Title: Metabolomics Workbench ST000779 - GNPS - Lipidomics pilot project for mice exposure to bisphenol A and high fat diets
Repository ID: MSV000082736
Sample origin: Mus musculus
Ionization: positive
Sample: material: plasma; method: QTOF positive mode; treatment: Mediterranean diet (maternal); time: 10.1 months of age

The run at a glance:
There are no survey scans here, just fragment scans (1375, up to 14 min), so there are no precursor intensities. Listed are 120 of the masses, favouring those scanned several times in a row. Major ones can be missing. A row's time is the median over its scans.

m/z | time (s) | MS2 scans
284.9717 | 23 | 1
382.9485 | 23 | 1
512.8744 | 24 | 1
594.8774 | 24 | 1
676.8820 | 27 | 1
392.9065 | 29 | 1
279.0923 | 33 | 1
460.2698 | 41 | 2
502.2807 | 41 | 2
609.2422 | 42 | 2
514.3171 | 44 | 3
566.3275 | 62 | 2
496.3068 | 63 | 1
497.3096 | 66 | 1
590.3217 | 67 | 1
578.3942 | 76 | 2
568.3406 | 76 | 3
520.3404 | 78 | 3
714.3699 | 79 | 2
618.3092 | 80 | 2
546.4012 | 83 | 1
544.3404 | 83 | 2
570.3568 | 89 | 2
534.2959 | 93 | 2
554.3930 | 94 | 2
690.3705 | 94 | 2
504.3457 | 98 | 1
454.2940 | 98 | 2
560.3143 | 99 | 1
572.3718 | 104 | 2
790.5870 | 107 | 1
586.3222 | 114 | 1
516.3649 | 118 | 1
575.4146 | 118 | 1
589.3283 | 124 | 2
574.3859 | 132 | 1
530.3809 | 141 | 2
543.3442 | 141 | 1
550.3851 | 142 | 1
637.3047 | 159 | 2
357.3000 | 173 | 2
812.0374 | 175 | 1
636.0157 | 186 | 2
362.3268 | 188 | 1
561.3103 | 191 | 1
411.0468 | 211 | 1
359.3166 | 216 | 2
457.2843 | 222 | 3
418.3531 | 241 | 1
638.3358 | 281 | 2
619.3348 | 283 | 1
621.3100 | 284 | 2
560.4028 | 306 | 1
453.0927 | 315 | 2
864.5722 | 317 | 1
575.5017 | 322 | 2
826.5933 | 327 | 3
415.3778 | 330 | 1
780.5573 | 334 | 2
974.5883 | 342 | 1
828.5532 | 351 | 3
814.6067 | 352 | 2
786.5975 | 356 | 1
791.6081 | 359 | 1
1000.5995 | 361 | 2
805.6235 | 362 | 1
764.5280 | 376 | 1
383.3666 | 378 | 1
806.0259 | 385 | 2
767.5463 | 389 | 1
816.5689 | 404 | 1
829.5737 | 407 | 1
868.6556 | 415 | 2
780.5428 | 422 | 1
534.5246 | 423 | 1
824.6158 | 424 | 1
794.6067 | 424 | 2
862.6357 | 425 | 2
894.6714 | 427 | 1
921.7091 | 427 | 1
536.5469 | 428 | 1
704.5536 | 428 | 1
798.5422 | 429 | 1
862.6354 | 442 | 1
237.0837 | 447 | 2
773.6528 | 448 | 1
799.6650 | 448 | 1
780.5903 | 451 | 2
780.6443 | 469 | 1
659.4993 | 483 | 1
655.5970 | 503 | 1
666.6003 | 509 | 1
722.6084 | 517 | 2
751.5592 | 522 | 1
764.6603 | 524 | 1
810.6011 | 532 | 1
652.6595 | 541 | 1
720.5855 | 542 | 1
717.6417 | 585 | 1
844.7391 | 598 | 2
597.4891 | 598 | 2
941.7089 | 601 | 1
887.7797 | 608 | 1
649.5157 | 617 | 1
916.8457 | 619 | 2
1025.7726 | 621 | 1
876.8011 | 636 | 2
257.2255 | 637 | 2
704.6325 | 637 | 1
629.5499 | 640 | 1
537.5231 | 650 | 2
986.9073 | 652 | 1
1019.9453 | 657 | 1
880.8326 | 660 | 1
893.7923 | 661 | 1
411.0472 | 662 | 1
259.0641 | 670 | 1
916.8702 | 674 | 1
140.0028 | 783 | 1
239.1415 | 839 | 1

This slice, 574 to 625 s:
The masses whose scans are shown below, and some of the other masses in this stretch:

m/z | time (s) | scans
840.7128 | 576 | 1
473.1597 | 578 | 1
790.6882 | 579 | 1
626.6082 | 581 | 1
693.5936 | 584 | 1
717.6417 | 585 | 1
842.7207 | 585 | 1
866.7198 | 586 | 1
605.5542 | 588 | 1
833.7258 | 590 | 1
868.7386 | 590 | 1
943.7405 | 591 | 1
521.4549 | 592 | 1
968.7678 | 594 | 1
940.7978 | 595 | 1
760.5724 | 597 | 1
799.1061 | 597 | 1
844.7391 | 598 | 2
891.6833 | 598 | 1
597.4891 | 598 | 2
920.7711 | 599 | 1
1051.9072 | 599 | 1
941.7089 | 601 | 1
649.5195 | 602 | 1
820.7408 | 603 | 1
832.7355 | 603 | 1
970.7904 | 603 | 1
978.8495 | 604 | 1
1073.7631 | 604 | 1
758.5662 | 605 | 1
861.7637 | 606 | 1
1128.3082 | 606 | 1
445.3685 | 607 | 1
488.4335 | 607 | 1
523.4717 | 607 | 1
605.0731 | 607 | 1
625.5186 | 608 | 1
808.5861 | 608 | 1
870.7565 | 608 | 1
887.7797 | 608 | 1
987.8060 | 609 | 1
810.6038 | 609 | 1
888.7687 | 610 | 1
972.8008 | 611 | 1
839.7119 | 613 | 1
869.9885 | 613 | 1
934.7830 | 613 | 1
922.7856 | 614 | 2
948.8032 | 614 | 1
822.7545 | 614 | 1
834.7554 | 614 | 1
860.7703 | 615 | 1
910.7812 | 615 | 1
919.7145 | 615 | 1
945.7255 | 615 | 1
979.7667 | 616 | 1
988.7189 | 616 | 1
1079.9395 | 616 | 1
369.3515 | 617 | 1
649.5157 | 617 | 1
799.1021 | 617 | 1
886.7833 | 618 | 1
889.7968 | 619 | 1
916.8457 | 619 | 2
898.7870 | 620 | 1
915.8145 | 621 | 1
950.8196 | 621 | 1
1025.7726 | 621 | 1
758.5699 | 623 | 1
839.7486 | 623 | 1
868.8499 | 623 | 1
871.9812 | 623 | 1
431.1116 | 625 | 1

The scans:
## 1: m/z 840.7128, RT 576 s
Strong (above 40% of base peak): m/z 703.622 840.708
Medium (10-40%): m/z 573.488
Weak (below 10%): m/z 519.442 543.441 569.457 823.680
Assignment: Tentative composition C53H94NO6+.
Assigned peaks:
- m/z 519.442 C33H59O4+
- m/z 543.441 C35H59O4+
- m/z 569.457 C37H61O4+
- m/z 573.488 C37H65O4+
- m/z 703.622 C45H83O5+
- m/z 823.680 C53H91O6+
- m/z 840.708 C53H94NO6+ (precursor)

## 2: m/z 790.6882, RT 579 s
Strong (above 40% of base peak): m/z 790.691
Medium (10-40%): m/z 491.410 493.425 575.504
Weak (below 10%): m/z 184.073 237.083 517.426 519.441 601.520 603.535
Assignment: Level 3: TG 46:3 | C49H88O6 | [M+NH4]+.
Assigned peaks:
- m/z 491.410 C31H55O4+
- m/z 493.425 C31H57O4+
- m/z 517.426 C33H57O4+
- m/z 519.441 C33H59O4+
- m/z 575.504 C37H67O4+
- m/z 601.520 C39H69O4+
- m/z 603.535 C39H71O4+
- m/z 790.691 C49H92NO6+ (precursor)

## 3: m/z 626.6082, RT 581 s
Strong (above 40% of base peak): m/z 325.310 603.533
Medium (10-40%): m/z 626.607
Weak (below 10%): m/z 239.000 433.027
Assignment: Ion C39H80NO4+, likely [M+NH4]+ of C39H76O4; structure open. Likely class: Fatty Acyls.
Assigned peaks:
- m/z 325.310 C21H41O2+
- m/z 626.607 C39H80NO4+ (precursor)

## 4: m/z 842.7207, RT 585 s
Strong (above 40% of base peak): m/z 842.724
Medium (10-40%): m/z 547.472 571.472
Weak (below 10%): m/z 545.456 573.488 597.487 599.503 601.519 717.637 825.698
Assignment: Lipid: TG 50:5 (C53H92O6, [M+NH4]+).
Assigned peaks:
- m/z 545.456 C35H61O4+
- m/z 547.472 C35H63O4+
- m/z 571.472 C37H63O4+
- m/z 573.488 C37H65O4+
- m/z 597.487 C39H65O4+
- m/z 599.503 C39H67O4+
- m/z 601.519 C39H69O4+
- m/z 717.637 C46H85O5+
- m/z 825.698 C53H93O6+
- m/z 842.724 C53H96NO6+ (precursor)

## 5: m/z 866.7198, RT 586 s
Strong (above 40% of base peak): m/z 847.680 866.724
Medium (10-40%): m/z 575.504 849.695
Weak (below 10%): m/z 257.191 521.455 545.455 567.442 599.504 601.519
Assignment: Tentative composition C55H96NO6+.

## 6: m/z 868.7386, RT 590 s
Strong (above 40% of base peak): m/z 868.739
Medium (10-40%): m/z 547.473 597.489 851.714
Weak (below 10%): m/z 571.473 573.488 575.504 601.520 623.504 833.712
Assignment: Level 3: TG 52:6 | C55H94O6 | [M+NH4]+.
Assigned peaks:
- m/z 547.473 C35H63O4+
- m/z 571.473 C37H63O4+
- m/z 573.488 C37H65O4+
- m/z 575.504 C37H67O4+
- m/z 597.489 C39H65O4+
- m/z 601.520 C39H69O4+
- m/z 623.504 C41H67O4+
- m/z 851.714 C55H95O6+
- m/z 868.739 C55H98NO6+ (precursor)

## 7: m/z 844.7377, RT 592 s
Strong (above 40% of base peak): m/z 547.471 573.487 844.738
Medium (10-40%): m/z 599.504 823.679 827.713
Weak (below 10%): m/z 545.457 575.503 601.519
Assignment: Level 3: TG 50:4 | C53H94O6 | [M+NH4]+.
Assigned peaks:
- m/z 545.457 C35H61O4+
- m/z 547.471 C35H63O4+
- m/z 573.487 C37H65O4+
- m/z 599.504 C39H67O4+
- m/z 601.519 C39H69O4+
- m/z 827.713 C53H95O6+
- m/z 844.738 C53H98NO6+ (precursor)

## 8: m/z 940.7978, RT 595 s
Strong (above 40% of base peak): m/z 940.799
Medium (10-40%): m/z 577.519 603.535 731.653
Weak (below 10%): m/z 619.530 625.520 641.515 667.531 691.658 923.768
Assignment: Tentative composition C59H106NO7+.
Assigned peaks:
- m/z 577.519 C37H69O4+
- m/z 603.535 C39H71O4+
- m/z 619.530 C39H71O5+
- m/z 625.520 C41H69O4+
- m/z 641.515 C41H69O5+
- m/z 667.531 C43H71O5+
- m/z 691.658 C45H87O4+
- m/z 731.653 C47H87O5+
- m/z 923.768 C59H103O7+
- m/z 940.799 C59H106NO7+ (precursor)
Structure candidates for C59H102O7 [M+NH4]+, most likely first:
- CCCCCC=CCC=CCCCCCCCC(=O)OCC(CO)(COC(=O)CCCCCCCC=CCC=CCCCCC)COC(=O)CCCCCCCC=CCC=CCCCCC: 0.13
- other: 0.87

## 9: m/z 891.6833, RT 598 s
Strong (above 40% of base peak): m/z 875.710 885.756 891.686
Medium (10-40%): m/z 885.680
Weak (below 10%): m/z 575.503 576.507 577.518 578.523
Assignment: Tentative composition C55H96KO6+. This ion alone may not settle the call. Some main peaks are unassigned, so the spectrum may be mixed.

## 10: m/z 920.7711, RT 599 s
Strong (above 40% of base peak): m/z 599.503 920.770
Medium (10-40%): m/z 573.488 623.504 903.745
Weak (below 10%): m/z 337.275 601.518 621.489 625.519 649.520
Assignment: [M+NH4]+ of TG 56:8, C59H98O6 (rule-based lipid annotation).
Assigned peaks:
- m/z 337.275 C21H37O3+
- m/z 573.488 C37H65O4+
- m/z 599.503 C39H67O4+
- m/z 601.518 C39H69O4+
- m/z 621.489 C41H65O4+
- m/z 623.504 C41H67O4+
- m/z 625.519 C41H69O4+
- m/z 649.520 C43H69O4+
- m/z 903.745 C59H99O6+
- m/z 920.770 C59H102NO6+ (precursor)

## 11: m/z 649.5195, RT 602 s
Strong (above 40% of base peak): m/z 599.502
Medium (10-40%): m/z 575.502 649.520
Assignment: Candidate ion formulas, none certain: C43H69O4+ 0.53. Top candidate: [M+H]+ of C43H68O4.

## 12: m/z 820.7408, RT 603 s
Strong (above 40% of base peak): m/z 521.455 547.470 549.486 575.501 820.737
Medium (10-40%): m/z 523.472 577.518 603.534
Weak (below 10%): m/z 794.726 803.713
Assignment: triacylglycerol; TG 48:2; C51H94O6; [M+NH4]+.
Assigned peaks:
- m/z 521.455 C33H61O4+
- m/z 523.472 C33H63O4+
- m/z 547.470 C35H63O4+
- m/z 549.486 C35H65O4+
- m/z 575.501 C37H67O4+
- m/z 577.518 C37H69O4+
- m/z 603.534 C39H71O4+
- m/z 794.726 C49H96NO6+
- m/z 803.713 C51H95O6+
- m/z 820.737 C51H98NO6+ (precursor)

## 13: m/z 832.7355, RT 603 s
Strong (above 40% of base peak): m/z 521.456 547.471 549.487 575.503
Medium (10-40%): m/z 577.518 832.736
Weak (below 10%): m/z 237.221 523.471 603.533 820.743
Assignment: [M+NH4]+ of TG 49:3, C52H94O6 (rule-based lipid annotation).
Assigned peaks:
- m/z 521.456 C33H61O4+
- m/z 523.471 C33H63O4+
- m/z 547.471 C35H63O4+
- m/z 549.487 C35H65O4+
- m/z 575.503 C37H67O4+
- m/z 577.518 C37H69O4+
- m/z 603.533 C39H71O4+
- m/z 832.736 C52H98NO6+ (precursor)

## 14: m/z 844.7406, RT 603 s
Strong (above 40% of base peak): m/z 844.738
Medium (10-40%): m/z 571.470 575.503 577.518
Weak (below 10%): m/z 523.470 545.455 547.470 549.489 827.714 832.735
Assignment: Level 3: TG 50:4 | C53H94O6 | [M+NH4]+. Only the total of carbons and double bonds is known.
Assigned peaks:
- m/z 523.470 C33H63O4+
- m/z 545.455 C35H61O4+
- m/z 547.470 C35H63O4+
- m/z 549.489 C35H65O4+
- m/z 571.470 C37H63O4+
- m/z 575.503 C37H67O4+
- m/z 577.518 C37H69O4+
- m/z 827.714 C53H95O6+
- m/z 844.738 C53H98NO6+ (precursor)

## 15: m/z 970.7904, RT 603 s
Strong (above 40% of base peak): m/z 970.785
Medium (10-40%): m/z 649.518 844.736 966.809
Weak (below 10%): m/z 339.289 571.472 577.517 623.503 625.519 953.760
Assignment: Ion formula C63H104NO6+; adduct and structure open. Likely class: Glycerolipids.
Assigned peaks:
- m/z 339.289 C21H39O3+
- m/z 571.472 C37H63O4+
- m/z 577.517 C37H69O4+
- m/z 623.503 C41H67O4+
- m/z 625.519 C41H69O4+
- m/z 649.518 C43H69O4+
- m/z 953.760 C63H101O6+
- m/z 970.785 C63H104NO6+ (precursor)

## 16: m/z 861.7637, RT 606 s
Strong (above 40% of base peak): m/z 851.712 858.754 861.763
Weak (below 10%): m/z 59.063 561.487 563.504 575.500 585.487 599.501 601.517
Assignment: Tentative composition C53H101N2O6+. This ion alone may not settle the call. Some main peaks are unassigned, so the spectrum may be mixed.

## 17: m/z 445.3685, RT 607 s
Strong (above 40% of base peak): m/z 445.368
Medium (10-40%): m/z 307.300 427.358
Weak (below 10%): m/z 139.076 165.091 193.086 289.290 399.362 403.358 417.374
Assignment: Ion formula C29H49O3+; adduct and structure open.
Assigned peaks:
- m/z 139.076 C8H11O2+
- m/z 165.091 C10H13O2+
- m/z 193.086 C11H13O3+
- m/z 289.290 C21H37+
- m/z 307.300 C21H39O+
- m/z 399.362 C28H47O+
- m/z 403.358 C27H47O2+
- m/z 417.374 C28H49O2+
- m/z 427.358 C29H47O2+
- m/z 445.368 C29H49O3+ (precursor)

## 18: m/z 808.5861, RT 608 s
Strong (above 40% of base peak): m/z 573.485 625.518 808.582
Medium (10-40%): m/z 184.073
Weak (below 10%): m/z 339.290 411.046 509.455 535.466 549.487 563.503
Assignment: Probably PC 38:5, C46H82NO8P, as [M+H]+.
Assigned peaks:
- m/z 184.073 C5H15NO4P+
- m/z 339.290 C21H39O3+
- m/z 509.455 C32H61O4+
- m/z 549.487 C35H65O4+
- m/z 563.503 C36H67O4+
- m/z 573.485 C37H65O4+
- m/z 808.582 C46H83NO8P+ (precursor)

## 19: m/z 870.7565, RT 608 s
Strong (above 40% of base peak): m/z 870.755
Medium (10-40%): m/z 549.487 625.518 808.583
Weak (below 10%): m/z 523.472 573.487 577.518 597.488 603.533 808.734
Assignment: Lipid: TG 52:5 (C55H96O6, [M+NH4]+).
Assigned peaks:
- m/z 523.472 C33H63O4+
- m/z 549.487 C35H65O4+
- m/z 573.487 C37H65O4+
- m/z 577.518 C37H69O4+
- m/z 597.488 C39H65O4+
- m/z 603.533 C39H71O4+
- m/z 625.518 C41H69O4+
- m/z 808.734 C54H96O4+•
- m/z 870.755 C55H100NO6+ (precursor)

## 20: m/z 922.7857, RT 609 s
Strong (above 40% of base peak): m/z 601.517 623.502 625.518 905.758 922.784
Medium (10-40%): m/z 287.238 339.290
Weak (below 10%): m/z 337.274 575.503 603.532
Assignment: Lipid: TG 56:7 (C59H100O6, [M+NH4]+).
Assigned peaks:
- m/z 287.238 C20H31O+
- m/z 337.274 C21H37O3+
- m/z 339.290 C21H39O3+
- m/z 575.503 C37H67O4+
- m/z 601.517 C39H69O4+
- m/z 603.532 C39H71O4+
- m/z 623.502 C41H67O4+
- m/z 625.518 C41H69O4+
- m/z 905.758 C59H101O6+
- m/z 922.784 C59H104NO6+ (precursor)

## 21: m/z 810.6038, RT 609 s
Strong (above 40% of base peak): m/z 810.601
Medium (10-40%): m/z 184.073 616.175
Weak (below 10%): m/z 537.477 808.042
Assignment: PC 38:4, C46H84NO8P, [M+H]+; phosphatidylcholine by its class-specific fragments.
Assigned peaks:
- m/z 184.073 C5H15NO4P+
- m/z 810.601 C46H85NO8P+ (precursor)

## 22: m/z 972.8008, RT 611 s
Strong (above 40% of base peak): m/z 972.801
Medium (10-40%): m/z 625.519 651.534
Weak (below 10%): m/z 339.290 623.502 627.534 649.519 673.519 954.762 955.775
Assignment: Level 3: TG 60:10 | C63H102O6 | [M+NH4]+.
Assigned peaks:
- m/z 339.290 C21H39O3+
- m/z 623.502 C41H67O4+
- m/z 625.519 C41H69O4+
- m/z 627.534 C41H71O4+
- m/z 649.519 C43H69O4+
- m/z 651.534 C43H71O4+
- m/z 673.519 C45H69O4+
- m/z 955.775 C63H103O6+
- m/z 972.801 C63H106NO6+ (precursor)

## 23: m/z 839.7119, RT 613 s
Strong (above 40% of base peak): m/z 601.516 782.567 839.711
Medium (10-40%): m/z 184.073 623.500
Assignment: Tentative composition C54H95O6+.
Assigned peaks:
- m/z 601.516 C39H69O4+
- m/z 623.500 C41H67O4+
- m/z 839.711 C54H95O6+ (precursor)

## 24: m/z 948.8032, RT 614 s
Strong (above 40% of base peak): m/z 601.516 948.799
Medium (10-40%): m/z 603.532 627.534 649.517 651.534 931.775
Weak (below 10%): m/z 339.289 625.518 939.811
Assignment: Lipid: TG 58:8 (C61H102O6, [M+NH4]+).
Assigned peaks:
- m/z 339.289 C21H39O3+
- m/z 601.516 C39H69O4+
- m/z 603.532 C39H71O4+
- m/z 625.518 C41H69O4+
- m/z 627.534 C41H71O4+
- m/z 649.517 C43H69O4+
- m/z 651.534 C43H71O4+
- m/z 931.775 C61H103O6+
- m/z 948.799 C61H106NO6+ (precursor)

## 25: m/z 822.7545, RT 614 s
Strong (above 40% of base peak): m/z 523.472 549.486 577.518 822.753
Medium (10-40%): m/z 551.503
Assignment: triacylglycerol; TG 48:1; C51H96O6; [M+NH4]+.
Assigned peaks:
- m/z 523.472 C33H63O4+
- m/z 549.486 C35H65O4+
- m/z 551.503 C35H67O4+
- m/z 577.518 C37H69O4+
- m/z 822.753 C51H100NO6+ (precursor)

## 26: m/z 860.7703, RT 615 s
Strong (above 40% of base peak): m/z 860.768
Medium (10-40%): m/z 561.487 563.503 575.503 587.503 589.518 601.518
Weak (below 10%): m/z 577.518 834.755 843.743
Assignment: triacylglycerol; TG 51:3; C54H98O6; [M+NH4]+.
Assigned peaks:
- m/z 561.487 C36H65O4+
- m/z 563.503 C36H67O4+
- m/z 575.503 C37H67O4+
- m/z 577.518 C37H69O4+
- m/z 587.503 C38H67O4+
- m/z 589.518 C38H69O4+
- m/z 601.518 C39H69O4+
- m/z 834.755 C52H100NO6+
- m/z 843.743 C54H99O6+
- m/z 860.768 C54H102NO6+ (precursor)

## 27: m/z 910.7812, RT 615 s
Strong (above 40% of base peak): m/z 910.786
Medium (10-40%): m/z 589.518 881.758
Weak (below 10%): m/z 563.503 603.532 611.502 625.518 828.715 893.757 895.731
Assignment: Ion C58H104NO6+, likely [M+NH4]+ of C58H100O6; structure open.
Assigned peaks:
- m/z 563.503 C36H67O4+
- m/z 589.518 C38H69O4+
- m/z 603.532 C39H71O4+
- m/z 611.502 C40H67O4+
- m/z 625.518 C41H69O4+
- m/z 828.715 C52H94NO6+
- m/z 881.758 C57H101O6+
- m/z 893.757 C58H101O6+
- m/z 910.786 C58H104NO6+ (precursor)

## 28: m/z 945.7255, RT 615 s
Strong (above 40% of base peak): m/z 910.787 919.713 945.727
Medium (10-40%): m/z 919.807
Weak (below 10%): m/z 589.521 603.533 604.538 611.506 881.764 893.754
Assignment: Tentative composition C59H102KO6+.
Assigned peaks:
- m/z 589.521 C38H69O4+
- m/z 603.533 C39H71O4+
- m/z 881.764 C57H101O6+
- m/z 919.713 C57H100KO6+
- m/z 945.727 C59H102KO6+ (precursor)

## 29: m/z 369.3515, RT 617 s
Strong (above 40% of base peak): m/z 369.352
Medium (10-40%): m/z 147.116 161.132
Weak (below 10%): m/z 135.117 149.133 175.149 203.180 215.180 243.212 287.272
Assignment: Ion formula C27H45+; adduct and structure open.
Assigned peaks:
- m/z 135.117 C10H15+
- m/z 147.116 C11H15+
- m/z 149.133 C11H17+
- m/z 161.132 C12H17+
- m/z 175.149 C13H19+
- m/z 203.180 C15H23+
- m/z 215.180 C16H23+
- m/z 243.212 C18H27+
- m/z 369.352 C27H45+ (precursor)

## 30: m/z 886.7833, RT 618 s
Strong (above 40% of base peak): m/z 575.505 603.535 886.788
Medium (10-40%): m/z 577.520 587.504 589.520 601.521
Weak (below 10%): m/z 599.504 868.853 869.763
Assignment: Lipid: TG 53:4 (C56H100O6, [M+NH4]+).
Assigned peaks:
- m/z 575.505 C37H67O4+
- m/z 577.520 C37H69O4+
- m/z 587.504 C38H67O4+
- m/z 589.520 C38H69O4+
- m/z 599.504 C39H67O4+
- m/z 601.521 C39H69O4+
- m/z 603.535 C39H71O4+
- m/z 869.763 C56H101O6+
- m/z 886.788 C56H104NO6+ (precursor)

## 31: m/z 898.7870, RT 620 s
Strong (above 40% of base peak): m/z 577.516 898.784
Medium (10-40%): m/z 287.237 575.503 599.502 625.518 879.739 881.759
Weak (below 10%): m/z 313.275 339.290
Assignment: triacylglycerol; TG 54:5; C57H100O6; [M+NH4]+.
Assigned peaks:
- m/z 287.237 C20H31O+
- m/z 313.275 C19H37O3+
- m/z 339.290 C21H39O3+
- m/z 575.503 C37H67O4+
- m/z 577.516 C37H69O4+
- m/z 599.502 C39H67O4+
- m/z 625.518 C41H69O4+
- m/z 881.759 C57H101O6+
- m/z 898.784 C57H104NO6+ (precursor)

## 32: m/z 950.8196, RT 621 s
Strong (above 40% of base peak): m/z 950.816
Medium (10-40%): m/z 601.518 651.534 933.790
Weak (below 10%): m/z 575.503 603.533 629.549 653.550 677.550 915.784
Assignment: [M+NH4]+ of TG 58:7, C61H104O6 (rule-based lipid annotation).
Assigned peaks:
- m/z 575.503 C37H67O4+
- m/z 601.518 C39H69O4+
- m/z 603.533 C39H71O4+
- m/z 629.549 C41H73O4+
- m/z 651.534 C43H71O4+
- m/z 653.550 C43H73O4+
- m/z 677.550 C45H73O4+
- m/z 915.784 C61H103O5+
- m/z 933.790 C61H105O6+
- m/z 950.816 C61H108NO6+ (precursor)

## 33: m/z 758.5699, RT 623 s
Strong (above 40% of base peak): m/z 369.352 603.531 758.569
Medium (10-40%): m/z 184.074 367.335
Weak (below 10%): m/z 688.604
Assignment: Ion formula C42H81NO8P+; adduct and structure open.
Assigned peaks:
- m/z 184.074 C5H15NO4P+
- m/z 367.335 C27H43+
- m/z 369.352 C27H45+
- m/z 758.569 C42H81NO8P+ (precursor)

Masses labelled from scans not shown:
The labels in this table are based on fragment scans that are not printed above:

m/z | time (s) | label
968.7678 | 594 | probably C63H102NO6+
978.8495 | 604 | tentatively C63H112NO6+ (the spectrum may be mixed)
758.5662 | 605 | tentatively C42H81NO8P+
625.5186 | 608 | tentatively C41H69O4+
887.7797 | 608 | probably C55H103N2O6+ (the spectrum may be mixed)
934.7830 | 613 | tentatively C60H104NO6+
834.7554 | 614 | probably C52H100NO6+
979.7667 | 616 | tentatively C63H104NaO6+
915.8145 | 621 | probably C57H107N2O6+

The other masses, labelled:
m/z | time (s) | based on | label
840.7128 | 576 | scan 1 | tentatively C53H94NO6+
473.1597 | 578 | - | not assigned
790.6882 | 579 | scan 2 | TG 46:3, C49H88O6 [M+NH4]+
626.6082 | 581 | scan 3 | probably C39H76O4 [M+NH4]+
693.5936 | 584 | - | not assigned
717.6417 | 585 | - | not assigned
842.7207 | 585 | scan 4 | TG 50:5, C53H92O6 [M+NH4]+
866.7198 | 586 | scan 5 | tentatively C55H96NO6+
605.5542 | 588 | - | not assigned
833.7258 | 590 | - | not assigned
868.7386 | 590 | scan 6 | TG 52:6, C55H94O6 [M+NH4]+
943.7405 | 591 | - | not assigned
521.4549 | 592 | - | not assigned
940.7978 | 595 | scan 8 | tentatively C59H106NO7+
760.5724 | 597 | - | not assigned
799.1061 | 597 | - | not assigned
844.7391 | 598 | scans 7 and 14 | TG 50:4, C53H94O6 [M+NH4]+
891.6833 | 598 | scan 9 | tentatively C55H96KO6+ (the spectrum may be mixed)
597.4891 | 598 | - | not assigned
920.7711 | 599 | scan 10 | TG 56:8, C59H98O6 [M+NH4]+
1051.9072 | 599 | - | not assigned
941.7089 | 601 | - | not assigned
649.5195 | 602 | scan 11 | not assigned
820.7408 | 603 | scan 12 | TG 48:2, C51H94O6 [M+NH4]+
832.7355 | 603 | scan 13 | TG 49:3, C52H94O6 [M+NH4]+
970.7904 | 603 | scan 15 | C63H104NO6+
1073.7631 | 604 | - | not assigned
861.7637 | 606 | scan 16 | tentatively C53H101N2O6+ (the spectrum may be mixed)
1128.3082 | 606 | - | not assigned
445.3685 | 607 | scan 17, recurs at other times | C29H49O3+ (perhaps background, or a peak's tail)
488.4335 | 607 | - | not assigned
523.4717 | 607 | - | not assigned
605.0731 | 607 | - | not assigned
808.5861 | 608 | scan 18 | likely PC 38:5, C46H82NO8P [M+H]+
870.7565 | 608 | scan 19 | TG 52:5, C55H96O6 [M+NH4]+
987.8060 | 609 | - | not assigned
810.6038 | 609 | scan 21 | PC 38:4, C46H84NO8P [M+H]+
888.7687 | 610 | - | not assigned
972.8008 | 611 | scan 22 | TG 60:10, C63H102O6 [M+NH4]+
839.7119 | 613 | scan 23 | tentatively C54H95O6+
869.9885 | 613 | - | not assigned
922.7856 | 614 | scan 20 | TG 56:7, C59H100O6 [M+NH4]+
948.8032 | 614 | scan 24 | TG 58:8, C61H102O6 [M+NH4]+
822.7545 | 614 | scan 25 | TG 48:1, C51H96O6 [M+NH4]+
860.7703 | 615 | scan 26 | TG 51:3, C54H98O6 [M+NH4]+
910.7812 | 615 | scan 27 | probably C58H100O6 [M+NH4]+
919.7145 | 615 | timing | probably [M+K]+ of the molecule that gives 898.7870 (TG 54:5)
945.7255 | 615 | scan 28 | tentatively C59H102KO6+
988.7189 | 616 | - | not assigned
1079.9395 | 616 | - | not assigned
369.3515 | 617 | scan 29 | C27H45+
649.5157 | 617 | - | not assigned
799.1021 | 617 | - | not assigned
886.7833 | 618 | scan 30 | TG 53:4, C56H100O6 [M+NH4]+
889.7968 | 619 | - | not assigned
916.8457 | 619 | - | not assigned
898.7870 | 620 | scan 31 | TG 54:5, C57H100O6 [M+NH4]+
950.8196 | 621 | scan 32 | TG 58:7, C61H104O6 [M+NH4]+
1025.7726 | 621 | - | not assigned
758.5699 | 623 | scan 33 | C42H81NO8P+
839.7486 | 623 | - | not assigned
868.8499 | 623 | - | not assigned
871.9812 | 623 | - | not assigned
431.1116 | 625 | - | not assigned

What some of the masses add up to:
- At 620 s, 2 masses probably come from one molecule, TG 54:5 (C57H100O6): 898.7870 [M+NH4]+ and 919.7145 [M+K]+.